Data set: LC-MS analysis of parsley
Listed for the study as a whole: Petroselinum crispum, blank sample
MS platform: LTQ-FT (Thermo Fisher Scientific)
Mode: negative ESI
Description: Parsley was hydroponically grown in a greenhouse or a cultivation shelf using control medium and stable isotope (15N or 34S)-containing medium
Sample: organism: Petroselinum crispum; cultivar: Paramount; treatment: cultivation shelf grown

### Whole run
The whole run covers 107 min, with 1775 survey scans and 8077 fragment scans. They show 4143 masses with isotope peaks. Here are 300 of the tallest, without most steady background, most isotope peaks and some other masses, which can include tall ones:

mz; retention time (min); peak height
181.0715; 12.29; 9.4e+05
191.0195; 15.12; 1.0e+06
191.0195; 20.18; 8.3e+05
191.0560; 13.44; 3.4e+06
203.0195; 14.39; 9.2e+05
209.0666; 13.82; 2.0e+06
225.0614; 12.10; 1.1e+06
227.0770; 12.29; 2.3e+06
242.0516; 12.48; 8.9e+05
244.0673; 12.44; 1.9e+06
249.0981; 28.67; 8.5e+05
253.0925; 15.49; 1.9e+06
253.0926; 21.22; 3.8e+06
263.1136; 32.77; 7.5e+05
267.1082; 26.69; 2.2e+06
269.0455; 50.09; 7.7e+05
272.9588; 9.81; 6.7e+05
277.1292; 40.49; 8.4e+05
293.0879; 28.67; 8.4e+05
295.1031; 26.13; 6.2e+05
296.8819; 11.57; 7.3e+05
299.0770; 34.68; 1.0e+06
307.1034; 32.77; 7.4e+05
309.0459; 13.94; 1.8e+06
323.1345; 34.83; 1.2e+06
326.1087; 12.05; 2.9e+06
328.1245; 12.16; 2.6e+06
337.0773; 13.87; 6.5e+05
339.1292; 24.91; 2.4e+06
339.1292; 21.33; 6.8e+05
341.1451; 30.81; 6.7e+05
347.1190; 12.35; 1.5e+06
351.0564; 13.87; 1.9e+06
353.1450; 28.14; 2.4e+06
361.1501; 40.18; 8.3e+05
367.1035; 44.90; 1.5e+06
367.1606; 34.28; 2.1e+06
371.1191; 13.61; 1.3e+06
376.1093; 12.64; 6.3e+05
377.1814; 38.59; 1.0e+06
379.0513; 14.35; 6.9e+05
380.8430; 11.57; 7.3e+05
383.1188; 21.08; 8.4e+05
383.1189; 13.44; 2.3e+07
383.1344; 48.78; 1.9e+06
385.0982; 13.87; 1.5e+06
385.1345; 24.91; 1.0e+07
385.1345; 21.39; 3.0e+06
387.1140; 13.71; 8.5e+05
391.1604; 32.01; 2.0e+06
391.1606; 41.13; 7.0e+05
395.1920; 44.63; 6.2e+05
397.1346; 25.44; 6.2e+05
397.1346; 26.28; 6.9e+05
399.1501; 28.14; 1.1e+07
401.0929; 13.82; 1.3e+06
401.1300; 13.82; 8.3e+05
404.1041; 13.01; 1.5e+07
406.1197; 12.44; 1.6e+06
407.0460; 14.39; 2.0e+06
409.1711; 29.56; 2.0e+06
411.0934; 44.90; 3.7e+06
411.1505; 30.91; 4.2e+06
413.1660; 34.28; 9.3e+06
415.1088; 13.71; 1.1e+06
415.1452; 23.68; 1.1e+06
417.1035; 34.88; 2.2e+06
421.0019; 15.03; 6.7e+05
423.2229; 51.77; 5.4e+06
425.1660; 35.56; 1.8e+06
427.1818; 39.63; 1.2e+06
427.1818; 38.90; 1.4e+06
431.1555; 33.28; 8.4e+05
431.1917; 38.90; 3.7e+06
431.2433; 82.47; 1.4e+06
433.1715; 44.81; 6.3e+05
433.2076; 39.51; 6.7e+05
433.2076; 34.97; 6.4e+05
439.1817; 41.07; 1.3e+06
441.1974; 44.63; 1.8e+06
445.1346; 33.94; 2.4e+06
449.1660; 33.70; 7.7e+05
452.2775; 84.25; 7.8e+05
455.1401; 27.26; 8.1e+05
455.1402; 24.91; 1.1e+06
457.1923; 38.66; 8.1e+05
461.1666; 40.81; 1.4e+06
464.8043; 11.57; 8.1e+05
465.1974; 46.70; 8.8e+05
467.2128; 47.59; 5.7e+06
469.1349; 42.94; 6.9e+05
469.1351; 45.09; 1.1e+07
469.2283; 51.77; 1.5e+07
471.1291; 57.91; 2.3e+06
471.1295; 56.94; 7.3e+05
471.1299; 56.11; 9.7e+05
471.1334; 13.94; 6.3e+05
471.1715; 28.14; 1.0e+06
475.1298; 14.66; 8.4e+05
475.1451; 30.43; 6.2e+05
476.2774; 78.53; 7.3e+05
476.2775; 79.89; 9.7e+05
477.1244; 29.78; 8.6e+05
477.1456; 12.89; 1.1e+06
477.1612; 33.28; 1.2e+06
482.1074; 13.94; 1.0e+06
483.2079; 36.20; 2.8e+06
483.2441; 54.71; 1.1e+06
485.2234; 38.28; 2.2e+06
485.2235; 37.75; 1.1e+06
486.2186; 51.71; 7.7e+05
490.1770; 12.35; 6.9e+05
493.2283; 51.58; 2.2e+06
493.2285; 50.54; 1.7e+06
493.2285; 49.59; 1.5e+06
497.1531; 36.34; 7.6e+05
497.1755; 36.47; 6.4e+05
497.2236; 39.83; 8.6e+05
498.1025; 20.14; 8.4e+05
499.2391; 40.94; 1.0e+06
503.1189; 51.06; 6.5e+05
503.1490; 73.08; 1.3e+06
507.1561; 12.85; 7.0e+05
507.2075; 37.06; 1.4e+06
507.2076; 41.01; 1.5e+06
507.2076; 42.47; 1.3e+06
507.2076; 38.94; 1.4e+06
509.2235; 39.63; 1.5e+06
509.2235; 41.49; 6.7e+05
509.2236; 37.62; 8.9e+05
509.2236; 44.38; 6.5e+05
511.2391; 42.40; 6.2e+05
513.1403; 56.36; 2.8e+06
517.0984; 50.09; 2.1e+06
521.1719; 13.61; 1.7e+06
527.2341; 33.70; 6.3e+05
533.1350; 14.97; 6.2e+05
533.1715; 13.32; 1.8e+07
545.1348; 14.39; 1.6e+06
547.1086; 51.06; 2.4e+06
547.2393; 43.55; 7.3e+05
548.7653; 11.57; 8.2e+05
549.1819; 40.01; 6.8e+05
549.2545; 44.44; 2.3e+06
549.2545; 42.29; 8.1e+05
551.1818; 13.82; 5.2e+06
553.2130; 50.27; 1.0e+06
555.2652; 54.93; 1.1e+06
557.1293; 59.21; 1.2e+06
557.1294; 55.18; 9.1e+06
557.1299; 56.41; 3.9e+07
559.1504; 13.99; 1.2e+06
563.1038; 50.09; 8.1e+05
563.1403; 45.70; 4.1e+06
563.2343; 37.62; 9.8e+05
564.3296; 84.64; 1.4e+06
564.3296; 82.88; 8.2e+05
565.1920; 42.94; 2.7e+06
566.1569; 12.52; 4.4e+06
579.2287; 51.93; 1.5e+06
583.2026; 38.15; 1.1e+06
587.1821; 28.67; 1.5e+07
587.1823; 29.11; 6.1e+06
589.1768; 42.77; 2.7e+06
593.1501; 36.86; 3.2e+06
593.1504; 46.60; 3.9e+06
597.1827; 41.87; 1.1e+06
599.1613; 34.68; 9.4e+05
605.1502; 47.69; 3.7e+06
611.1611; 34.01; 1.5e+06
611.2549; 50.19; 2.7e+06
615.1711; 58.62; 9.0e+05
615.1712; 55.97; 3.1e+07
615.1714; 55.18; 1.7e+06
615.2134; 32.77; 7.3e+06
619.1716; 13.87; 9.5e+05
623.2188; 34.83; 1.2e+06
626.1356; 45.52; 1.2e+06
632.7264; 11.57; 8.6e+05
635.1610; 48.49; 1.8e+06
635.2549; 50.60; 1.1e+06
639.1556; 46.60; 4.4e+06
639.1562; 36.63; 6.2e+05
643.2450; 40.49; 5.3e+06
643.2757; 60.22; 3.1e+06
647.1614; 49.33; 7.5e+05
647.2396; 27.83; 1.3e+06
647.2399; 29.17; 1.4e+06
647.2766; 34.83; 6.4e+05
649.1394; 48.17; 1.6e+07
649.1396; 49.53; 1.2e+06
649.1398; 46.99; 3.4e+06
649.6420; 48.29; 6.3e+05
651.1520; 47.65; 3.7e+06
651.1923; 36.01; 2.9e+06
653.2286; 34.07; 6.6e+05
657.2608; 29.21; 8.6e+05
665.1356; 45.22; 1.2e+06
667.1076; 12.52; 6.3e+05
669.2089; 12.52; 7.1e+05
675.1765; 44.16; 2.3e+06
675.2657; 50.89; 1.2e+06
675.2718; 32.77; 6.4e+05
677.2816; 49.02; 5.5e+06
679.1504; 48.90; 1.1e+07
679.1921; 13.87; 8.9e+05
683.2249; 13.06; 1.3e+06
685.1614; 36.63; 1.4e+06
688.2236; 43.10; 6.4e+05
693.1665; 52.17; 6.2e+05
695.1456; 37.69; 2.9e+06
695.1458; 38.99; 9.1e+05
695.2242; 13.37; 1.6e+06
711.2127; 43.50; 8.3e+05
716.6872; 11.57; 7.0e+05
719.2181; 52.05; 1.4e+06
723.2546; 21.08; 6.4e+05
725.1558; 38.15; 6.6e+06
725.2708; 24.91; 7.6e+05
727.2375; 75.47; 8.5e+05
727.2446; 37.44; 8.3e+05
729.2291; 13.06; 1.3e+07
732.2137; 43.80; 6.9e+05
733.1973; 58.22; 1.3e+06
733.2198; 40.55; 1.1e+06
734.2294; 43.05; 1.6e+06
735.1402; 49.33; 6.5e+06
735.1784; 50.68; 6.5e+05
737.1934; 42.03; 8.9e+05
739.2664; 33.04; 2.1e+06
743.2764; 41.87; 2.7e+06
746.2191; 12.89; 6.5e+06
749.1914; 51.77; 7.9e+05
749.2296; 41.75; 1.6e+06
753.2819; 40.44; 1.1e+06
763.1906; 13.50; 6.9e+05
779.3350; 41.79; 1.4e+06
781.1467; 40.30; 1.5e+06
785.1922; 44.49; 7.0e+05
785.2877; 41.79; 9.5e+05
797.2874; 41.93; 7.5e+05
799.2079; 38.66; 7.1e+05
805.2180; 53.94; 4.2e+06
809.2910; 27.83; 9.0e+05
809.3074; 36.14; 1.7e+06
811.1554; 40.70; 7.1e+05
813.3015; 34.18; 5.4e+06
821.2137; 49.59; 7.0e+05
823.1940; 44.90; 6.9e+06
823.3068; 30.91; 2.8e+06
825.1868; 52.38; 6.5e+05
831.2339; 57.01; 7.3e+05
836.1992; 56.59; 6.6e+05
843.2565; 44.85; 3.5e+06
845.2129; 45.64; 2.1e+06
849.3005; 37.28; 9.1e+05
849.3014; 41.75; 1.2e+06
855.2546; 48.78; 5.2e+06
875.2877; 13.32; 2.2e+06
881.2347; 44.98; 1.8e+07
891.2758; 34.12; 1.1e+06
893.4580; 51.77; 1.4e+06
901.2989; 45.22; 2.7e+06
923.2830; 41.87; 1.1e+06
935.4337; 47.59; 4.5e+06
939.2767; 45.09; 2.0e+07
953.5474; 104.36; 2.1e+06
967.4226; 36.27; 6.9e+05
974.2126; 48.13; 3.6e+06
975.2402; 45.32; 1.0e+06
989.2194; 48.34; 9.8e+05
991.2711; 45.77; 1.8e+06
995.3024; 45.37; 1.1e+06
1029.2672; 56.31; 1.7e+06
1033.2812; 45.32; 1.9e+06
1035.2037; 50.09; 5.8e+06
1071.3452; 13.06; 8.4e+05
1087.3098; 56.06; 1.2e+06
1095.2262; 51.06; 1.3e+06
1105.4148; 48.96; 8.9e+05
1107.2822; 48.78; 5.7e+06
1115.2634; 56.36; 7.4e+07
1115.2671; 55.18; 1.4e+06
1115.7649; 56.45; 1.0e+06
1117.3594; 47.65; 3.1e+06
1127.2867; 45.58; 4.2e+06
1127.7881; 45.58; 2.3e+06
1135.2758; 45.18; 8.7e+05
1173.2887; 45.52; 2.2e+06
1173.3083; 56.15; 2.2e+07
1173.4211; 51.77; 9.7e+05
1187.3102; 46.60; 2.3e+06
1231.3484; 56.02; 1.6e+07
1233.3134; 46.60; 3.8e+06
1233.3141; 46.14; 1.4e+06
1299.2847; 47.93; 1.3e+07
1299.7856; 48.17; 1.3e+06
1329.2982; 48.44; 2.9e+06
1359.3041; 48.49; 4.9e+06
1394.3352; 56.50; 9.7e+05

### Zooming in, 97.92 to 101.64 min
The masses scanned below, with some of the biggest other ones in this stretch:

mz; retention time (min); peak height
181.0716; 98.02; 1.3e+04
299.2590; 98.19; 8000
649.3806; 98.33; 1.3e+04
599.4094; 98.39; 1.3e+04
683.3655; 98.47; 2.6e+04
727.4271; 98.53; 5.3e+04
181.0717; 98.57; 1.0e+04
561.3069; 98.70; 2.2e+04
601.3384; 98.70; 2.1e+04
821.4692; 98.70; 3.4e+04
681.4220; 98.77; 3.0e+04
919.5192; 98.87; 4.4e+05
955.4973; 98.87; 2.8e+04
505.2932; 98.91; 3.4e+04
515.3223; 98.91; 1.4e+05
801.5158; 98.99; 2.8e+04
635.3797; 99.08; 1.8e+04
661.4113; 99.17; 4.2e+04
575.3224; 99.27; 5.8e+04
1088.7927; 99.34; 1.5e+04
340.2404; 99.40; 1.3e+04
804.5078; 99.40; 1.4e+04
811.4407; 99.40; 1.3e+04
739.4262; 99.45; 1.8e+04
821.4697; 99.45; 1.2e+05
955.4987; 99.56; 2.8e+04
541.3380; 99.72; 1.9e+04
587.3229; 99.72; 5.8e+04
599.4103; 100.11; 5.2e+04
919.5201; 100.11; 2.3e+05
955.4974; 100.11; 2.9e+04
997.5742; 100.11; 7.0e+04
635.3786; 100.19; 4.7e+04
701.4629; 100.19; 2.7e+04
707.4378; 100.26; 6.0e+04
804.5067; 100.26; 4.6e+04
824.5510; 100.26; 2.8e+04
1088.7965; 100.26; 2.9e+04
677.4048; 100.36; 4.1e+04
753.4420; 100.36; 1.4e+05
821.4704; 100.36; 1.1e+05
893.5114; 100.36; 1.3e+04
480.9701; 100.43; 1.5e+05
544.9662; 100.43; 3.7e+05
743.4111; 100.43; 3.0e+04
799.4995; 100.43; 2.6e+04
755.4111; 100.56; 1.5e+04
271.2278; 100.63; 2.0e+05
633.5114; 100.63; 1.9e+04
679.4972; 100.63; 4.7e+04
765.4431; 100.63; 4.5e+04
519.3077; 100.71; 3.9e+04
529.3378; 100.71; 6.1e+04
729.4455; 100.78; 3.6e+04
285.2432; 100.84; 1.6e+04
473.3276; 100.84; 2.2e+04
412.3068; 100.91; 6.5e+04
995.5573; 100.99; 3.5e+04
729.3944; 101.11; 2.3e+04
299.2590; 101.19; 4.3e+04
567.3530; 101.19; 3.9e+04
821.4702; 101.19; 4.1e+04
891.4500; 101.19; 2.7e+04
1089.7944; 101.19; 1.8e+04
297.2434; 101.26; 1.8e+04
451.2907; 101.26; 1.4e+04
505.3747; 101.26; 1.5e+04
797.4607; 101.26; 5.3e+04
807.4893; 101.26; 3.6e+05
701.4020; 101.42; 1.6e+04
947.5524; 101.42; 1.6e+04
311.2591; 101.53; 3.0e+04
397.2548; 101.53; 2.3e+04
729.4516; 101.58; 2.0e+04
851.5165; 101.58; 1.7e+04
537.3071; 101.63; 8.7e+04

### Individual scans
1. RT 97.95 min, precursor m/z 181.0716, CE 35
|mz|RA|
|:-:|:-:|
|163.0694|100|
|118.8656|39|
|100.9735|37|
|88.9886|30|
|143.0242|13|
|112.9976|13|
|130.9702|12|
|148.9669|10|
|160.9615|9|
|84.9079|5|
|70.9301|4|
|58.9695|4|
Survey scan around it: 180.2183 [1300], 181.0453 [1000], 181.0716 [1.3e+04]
Tentative composition C6H13O6-. Much of the strong signal is not assigned to this ion.

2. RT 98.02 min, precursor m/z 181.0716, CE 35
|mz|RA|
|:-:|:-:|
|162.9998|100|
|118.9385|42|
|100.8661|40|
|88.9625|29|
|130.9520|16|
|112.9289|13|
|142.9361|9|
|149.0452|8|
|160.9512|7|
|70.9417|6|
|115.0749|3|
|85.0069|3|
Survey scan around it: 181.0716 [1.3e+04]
Tentative composition C6H13O6-. Much of the strong signal is not assigned to this ion.

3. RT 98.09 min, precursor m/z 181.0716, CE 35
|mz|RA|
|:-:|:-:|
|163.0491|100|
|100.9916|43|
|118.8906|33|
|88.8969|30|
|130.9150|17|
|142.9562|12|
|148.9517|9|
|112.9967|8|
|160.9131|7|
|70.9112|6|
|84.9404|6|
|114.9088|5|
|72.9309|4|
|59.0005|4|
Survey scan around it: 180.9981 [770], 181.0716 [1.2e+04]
Tentative composition C6H13O6-. Much of the strong signal is not assigned to this ion.

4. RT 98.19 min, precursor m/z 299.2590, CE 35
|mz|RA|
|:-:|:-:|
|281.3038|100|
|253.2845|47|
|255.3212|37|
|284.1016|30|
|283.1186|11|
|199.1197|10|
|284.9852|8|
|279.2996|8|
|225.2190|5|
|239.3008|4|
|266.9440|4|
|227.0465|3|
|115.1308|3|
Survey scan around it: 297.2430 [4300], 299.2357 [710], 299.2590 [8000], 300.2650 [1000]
Tentative composition C18H35O3-. Much of the strong signal is not assigned to this ion.

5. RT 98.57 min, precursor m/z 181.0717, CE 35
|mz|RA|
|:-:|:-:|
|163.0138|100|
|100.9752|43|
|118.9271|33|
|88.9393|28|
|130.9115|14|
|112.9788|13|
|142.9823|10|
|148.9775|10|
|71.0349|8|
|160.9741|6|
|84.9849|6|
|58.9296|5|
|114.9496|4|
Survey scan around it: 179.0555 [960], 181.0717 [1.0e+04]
Tentative composition C6H13O6-. Much of the strong signal is not assigned to this ion.

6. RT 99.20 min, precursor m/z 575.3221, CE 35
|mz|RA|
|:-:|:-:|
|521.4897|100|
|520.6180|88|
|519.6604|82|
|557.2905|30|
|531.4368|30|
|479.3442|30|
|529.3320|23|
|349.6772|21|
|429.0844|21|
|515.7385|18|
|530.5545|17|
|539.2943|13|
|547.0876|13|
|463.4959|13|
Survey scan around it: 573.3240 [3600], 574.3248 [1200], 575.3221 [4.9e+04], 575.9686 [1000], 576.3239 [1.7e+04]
Tentative composition C32H47O9-. Much of the strong signal is not assigned to this ion.

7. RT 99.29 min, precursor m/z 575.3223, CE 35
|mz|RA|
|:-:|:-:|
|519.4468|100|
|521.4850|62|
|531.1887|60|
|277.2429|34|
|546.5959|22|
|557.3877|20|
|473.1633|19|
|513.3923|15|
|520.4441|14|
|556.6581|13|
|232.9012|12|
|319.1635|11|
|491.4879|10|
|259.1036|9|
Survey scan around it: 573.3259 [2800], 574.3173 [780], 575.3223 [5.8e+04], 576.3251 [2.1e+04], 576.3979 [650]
Tentative composition C32H47O9-. Much of the strong signal is not assigned to this ion.

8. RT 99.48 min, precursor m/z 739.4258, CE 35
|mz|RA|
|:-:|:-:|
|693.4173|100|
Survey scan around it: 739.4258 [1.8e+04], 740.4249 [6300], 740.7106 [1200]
Ranked ion formulas (unconfirmed): C34H63N2O15-, score 0.15.

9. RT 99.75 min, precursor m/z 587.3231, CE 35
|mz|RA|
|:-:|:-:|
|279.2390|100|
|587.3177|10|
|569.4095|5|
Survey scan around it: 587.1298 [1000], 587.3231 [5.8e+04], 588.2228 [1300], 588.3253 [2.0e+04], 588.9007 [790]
Ranked ion formulas (unconfirmed): C34H43N4O5-, score 0.12.

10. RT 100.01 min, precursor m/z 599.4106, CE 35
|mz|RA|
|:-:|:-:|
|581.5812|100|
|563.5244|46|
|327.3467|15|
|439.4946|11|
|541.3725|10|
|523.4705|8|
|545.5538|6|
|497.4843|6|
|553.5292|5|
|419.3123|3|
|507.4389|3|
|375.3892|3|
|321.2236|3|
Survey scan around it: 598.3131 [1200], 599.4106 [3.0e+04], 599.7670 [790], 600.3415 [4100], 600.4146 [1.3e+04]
Tentative composition C40H55O4-. A better scan would help confirm this. Much of the strong signal is not assigned to this ion.

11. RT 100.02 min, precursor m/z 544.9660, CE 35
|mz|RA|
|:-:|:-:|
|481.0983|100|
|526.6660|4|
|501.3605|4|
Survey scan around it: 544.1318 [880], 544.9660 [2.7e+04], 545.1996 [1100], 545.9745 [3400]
Likely inorganic or metal-containing ion. A better scan would help confirm this.

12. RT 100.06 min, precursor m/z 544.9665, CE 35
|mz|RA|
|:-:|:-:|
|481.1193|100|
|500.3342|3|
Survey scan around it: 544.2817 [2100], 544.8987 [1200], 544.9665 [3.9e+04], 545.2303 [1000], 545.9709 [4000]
Likely inorganic or metal-containing ion. A better scan would help confirm this.

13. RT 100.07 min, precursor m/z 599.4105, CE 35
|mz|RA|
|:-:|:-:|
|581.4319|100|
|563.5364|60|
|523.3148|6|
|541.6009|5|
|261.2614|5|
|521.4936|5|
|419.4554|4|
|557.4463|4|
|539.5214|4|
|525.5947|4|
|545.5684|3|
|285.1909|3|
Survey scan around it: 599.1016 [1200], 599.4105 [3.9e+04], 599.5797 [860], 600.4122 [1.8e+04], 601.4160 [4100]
Tentative composition C40H55O4-. A better scan would help confirm this. Much of the strong signal is not assigned to this ion.

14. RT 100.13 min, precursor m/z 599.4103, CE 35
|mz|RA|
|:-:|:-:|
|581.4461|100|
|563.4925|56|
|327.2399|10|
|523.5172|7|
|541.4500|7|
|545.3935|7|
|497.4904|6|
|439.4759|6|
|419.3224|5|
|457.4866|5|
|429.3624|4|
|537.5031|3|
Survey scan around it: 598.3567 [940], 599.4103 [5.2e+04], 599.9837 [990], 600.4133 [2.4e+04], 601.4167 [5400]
Tentative composition C40H55O4-. A better scan would help confirm this. Much of the strong signal is not assigned to this ion.

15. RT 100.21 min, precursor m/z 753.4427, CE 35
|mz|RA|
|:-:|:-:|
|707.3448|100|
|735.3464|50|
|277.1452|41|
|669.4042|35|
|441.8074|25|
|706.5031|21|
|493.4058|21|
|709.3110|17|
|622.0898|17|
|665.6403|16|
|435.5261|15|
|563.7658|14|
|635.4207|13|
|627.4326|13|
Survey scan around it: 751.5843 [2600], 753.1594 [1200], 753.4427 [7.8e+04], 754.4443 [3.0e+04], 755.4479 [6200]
Tentative composition C40H65O13-. Much of the strong signal is not assigned to this ion.

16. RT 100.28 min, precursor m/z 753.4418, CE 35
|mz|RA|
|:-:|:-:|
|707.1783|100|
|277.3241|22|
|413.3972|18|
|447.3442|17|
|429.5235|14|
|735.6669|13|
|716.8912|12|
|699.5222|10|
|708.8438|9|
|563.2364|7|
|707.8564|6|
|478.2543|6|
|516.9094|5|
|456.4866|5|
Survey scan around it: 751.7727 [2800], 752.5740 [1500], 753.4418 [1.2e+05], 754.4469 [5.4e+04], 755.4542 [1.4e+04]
Tentative composition C40H65O13-. A better scan would help confirm this. Much of the strong signal is not assigned to this ion.

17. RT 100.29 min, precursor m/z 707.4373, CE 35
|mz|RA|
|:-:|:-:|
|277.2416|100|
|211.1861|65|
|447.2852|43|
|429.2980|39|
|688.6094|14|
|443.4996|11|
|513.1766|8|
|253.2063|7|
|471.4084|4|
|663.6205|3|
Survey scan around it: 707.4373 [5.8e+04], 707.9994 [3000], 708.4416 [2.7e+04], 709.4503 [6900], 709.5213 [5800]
Appears at about the same time as scan 15, and the two masses fit one molecule, C39H64O11, as [M+HCOO]- there and [M-H]- here. So this ion is probably C39H63O11-.

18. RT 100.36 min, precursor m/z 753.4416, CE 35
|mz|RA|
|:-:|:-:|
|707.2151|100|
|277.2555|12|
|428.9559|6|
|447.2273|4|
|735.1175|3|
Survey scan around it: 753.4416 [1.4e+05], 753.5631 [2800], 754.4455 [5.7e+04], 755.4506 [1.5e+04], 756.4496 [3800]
Tentative composition C40H65O13-. A better scan would help confirm this. Much of the strong signal is not assigned to this ion.

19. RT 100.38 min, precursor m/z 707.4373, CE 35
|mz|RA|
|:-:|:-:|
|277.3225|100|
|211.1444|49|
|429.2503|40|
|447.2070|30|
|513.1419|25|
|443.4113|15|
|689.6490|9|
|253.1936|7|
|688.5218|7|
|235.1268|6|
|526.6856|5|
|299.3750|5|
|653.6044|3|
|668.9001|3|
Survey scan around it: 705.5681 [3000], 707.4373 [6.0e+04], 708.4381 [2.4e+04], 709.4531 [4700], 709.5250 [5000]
Appears at about the same time as scan 15, and the two masses fit one molecule, C39H64O11, as [M+HCOO]- there and [M-H]- here. The ion is then C39H63O11-.

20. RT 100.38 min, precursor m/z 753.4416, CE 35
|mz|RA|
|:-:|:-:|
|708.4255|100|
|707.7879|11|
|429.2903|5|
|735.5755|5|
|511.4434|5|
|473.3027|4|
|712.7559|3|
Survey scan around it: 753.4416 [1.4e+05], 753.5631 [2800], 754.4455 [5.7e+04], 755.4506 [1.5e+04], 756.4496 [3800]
Tentative composition C40H65O13-. A better scan would help confirm this. Much of the strong signal is not assigned to this ion.

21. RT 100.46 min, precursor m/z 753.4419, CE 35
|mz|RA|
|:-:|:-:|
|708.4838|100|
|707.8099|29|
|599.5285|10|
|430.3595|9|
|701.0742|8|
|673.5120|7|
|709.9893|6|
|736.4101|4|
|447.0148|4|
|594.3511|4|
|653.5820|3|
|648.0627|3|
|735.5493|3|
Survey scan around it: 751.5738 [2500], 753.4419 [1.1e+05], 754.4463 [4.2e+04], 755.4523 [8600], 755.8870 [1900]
Tentative composition C40H65O13-. A better scan would help confirm this. Much of the strong signal is not assigned to this ion.

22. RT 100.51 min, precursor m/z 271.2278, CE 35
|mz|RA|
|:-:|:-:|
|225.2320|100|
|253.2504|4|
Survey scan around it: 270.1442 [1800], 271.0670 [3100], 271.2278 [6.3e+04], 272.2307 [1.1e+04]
Tentative composition C16H31O3-. A better scan would help confirm this. Much of the strong signal is not assigned to this ion.

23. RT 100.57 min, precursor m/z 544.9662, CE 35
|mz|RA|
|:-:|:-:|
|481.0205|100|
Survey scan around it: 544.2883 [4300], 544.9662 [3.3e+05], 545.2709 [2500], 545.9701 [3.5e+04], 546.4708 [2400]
Likely inorganic or metal-containing ion. A better scan would help confirm this.

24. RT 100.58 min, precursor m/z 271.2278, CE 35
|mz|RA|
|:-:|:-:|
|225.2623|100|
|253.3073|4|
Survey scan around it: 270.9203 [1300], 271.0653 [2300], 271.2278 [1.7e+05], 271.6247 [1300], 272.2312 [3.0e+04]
Tentative composition C16H31O3-. A better scan would help confirm this. Much of the strong signal is not assigned to this ion.

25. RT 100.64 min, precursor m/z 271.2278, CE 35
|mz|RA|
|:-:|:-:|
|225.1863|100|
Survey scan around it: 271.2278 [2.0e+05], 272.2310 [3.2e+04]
Tentative composition C16H31O3-. A better scan would help confirm this.
Possible structures for C16H32O3 [M-H]- (probability): hydroxyhexadecanoate, CCCCCCCCCCCCCCC(O)C(=O)O 0.06; 3-Hydroxyhexadecanoic acid, CCCCCCCCCCCCCC(O)CC(=O)O 0.04; 9-hydroxyhexadecanoic acid, CCCCCCCC(O)CCCCCCCC(=O)O 0.03; something else 0.87
Peak assignments: 225.1863: C14H25O2- (loss of C2H6O)

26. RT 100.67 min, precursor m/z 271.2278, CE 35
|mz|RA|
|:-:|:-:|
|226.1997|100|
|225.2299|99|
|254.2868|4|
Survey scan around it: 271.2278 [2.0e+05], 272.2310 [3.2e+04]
Tentative composition C16H31O3-. Much of the strong signal is not assigned to this ion.

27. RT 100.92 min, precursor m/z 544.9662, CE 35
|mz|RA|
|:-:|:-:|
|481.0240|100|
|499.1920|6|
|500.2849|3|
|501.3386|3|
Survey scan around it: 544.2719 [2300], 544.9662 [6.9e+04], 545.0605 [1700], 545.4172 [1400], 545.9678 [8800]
Likely inorganic or metal-containing ion. A better scan would help confirm this.

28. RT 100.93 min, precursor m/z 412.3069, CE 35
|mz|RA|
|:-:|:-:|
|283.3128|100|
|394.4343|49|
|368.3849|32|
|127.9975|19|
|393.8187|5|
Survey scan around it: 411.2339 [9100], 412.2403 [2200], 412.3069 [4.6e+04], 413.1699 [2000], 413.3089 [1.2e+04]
Tentative composition C23H42NO5-. A better scan would help confirm this. Much of the strong signal is not assigned to this ion.

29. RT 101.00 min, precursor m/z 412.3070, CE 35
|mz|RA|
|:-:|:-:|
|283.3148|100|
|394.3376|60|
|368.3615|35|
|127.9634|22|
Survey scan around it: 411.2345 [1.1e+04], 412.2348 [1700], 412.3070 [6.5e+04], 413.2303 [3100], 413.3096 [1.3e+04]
Tentative composition C23H42NO5-. A better scan would help confirm this. Much of the strong signal is not assigned to this ion.

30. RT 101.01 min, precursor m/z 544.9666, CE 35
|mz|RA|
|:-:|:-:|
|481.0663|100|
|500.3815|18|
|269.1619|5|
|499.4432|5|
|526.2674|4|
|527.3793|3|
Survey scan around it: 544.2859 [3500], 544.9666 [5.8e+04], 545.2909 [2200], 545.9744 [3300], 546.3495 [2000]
Likely inorganic or metal-containing ion. A better scan would help confirm this.

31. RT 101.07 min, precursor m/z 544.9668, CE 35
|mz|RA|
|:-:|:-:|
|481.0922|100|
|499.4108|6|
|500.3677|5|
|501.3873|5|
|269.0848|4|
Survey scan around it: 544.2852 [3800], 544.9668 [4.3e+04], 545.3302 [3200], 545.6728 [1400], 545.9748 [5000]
Likely inorganic or metal-containing ion. A better scan would help confirm this.

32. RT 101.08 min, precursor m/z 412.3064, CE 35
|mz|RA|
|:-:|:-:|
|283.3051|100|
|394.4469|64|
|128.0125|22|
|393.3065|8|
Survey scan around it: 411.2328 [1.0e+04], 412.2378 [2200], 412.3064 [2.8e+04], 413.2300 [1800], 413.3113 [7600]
Tentative composition C23H42NO5-. A better scan would help confirm this. Much of the strong signal is not assigned to this ion.

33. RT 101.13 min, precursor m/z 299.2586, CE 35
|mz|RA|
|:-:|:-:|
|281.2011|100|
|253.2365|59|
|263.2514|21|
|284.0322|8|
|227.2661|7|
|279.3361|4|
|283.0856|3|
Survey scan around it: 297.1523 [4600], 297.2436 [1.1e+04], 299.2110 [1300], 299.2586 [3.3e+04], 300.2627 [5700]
Tentative composition C18H35O3-. Much of the strong signal is not assigned to this ion.

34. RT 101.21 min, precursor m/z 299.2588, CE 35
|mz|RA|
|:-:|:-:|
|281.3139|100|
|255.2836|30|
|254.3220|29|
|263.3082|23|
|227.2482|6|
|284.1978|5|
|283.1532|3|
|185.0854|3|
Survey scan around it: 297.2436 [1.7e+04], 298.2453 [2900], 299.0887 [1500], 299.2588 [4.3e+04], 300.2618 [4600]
Tentative composition C18H35O3-. Much of the strong signal is not assigned to this ion.

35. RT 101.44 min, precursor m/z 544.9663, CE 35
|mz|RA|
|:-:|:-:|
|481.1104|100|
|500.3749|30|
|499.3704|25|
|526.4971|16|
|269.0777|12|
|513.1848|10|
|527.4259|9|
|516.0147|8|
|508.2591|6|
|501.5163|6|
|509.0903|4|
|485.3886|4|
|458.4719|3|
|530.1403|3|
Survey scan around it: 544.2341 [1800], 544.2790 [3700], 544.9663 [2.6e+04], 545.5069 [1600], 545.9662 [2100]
Likely inorganic or metal-containing ion. A better scan would help confirm this.

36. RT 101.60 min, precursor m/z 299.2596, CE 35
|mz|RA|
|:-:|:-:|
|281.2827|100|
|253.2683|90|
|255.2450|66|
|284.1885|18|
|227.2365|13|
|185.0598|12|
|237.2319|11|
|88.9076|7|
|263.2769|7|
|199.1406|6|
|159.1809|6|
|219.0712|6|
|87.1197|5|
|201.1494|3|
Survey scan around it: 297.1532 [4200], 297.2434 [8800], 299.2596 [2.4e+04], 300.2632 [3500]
Tentative composition C18H35O3-. Much of the strong signal is not assigned to this ion.

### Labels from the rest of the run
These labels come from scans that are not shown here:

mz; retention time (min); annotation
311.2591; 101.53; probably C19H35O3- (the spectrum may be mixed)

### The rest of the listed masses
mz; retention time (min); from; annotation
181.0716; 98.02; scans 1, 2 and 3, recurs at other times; tentatively C6H13O6- (the spectrum may be mixed) (perhaps background, or a peak's tail)
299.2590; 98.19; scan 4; tentatively C18H35O3- (the spectrum may be mixed)
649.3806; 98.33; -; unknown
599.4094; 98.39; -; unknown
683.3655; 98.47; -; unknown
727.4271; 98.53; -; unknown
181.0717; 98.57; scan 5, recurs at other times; tentatively C6H13O6- (the spectrum may be mixed) (perhaps background, or a peak's tail)
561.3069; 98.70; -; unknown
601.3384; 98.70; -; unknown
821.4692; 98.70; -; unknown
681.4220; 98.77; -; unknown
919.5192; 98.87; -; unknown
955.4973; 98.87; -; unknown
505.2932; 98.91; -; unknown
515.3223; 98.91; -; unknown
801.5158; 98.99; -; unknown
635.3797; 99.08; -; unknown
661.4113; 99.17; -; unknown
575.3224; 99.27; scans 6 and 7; tentatively C32H47O9- (the spectrum may be mixed)
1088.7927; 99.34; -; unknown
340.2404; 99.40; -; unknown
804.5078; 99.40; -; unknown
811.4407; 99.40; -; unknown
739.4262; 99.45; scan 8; unknown
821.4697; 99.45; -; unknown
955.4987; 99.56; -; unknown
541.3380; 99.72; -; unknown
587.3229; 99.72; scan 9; unknown
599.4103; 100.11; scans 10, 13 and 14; tentatively C40H55O4- (the spectrum may be mixed)
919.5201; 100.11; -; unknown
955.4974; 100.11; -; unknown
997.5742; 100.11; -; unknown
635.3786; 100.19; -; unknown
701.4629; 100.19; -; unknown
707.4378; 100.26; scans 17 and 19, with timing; probably [M-H]- of the molecule that gives 753.4420 (tentatively C39H64O11)
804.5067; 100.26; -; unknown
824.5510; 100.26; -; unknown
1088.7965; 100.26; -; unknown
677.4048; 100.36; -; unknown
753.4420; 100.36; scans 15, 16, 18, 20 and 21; tentatively C40H65O13- (the spectrum may be mixed), which with 707.4378 and 743.4111 fits [M+HCOO]- of C39H64O11
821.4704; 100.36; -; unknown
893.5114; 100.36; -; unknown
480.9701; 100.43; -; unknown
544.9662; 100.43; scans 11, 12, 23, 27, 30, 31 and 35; probably an inorganic or metal-containing ion
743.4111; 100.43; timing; probably [M+Cl]- of the molecule that gives 753.4420 (tentatively C39H64O11)
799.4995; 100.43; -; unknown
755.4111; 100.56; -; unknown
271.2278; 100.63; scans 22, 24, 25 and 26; tentatively C16H31O3- (the spectrum may be mixed)
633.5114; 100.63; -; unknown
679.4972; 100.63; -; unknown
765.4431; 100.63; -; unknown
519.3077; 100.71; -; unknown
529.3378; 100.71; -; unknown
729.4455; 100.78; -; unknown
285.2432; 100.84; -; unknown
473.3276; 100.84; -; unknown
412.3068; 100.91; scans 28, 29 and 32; tentatively C23H42NO5- (the spectrum may be mixed)
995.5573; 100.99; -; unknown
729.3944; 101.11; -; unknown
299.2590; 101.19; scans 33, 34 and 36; tentatively C18H35O3- (the spectrum may be mixed)
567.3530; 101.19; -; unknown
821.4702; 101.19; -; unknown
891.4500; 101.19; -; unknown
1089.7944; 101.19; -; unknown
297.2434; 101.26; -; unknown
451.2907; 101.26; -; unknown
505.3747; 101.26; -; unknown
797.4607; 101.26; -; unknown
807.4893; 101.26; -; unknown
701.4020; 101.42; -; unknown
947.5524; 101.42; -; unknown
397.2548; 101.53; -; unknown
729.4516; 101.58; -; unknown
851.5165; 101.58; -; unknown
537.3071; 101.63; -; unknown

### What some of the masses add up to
- At 100.36 min, 3 masses probably come from one molecule, C39H64O11: 753.4420 [M+HCOO]-, 707.4378 [M-H]- and 743.4111 [M+Cl]-.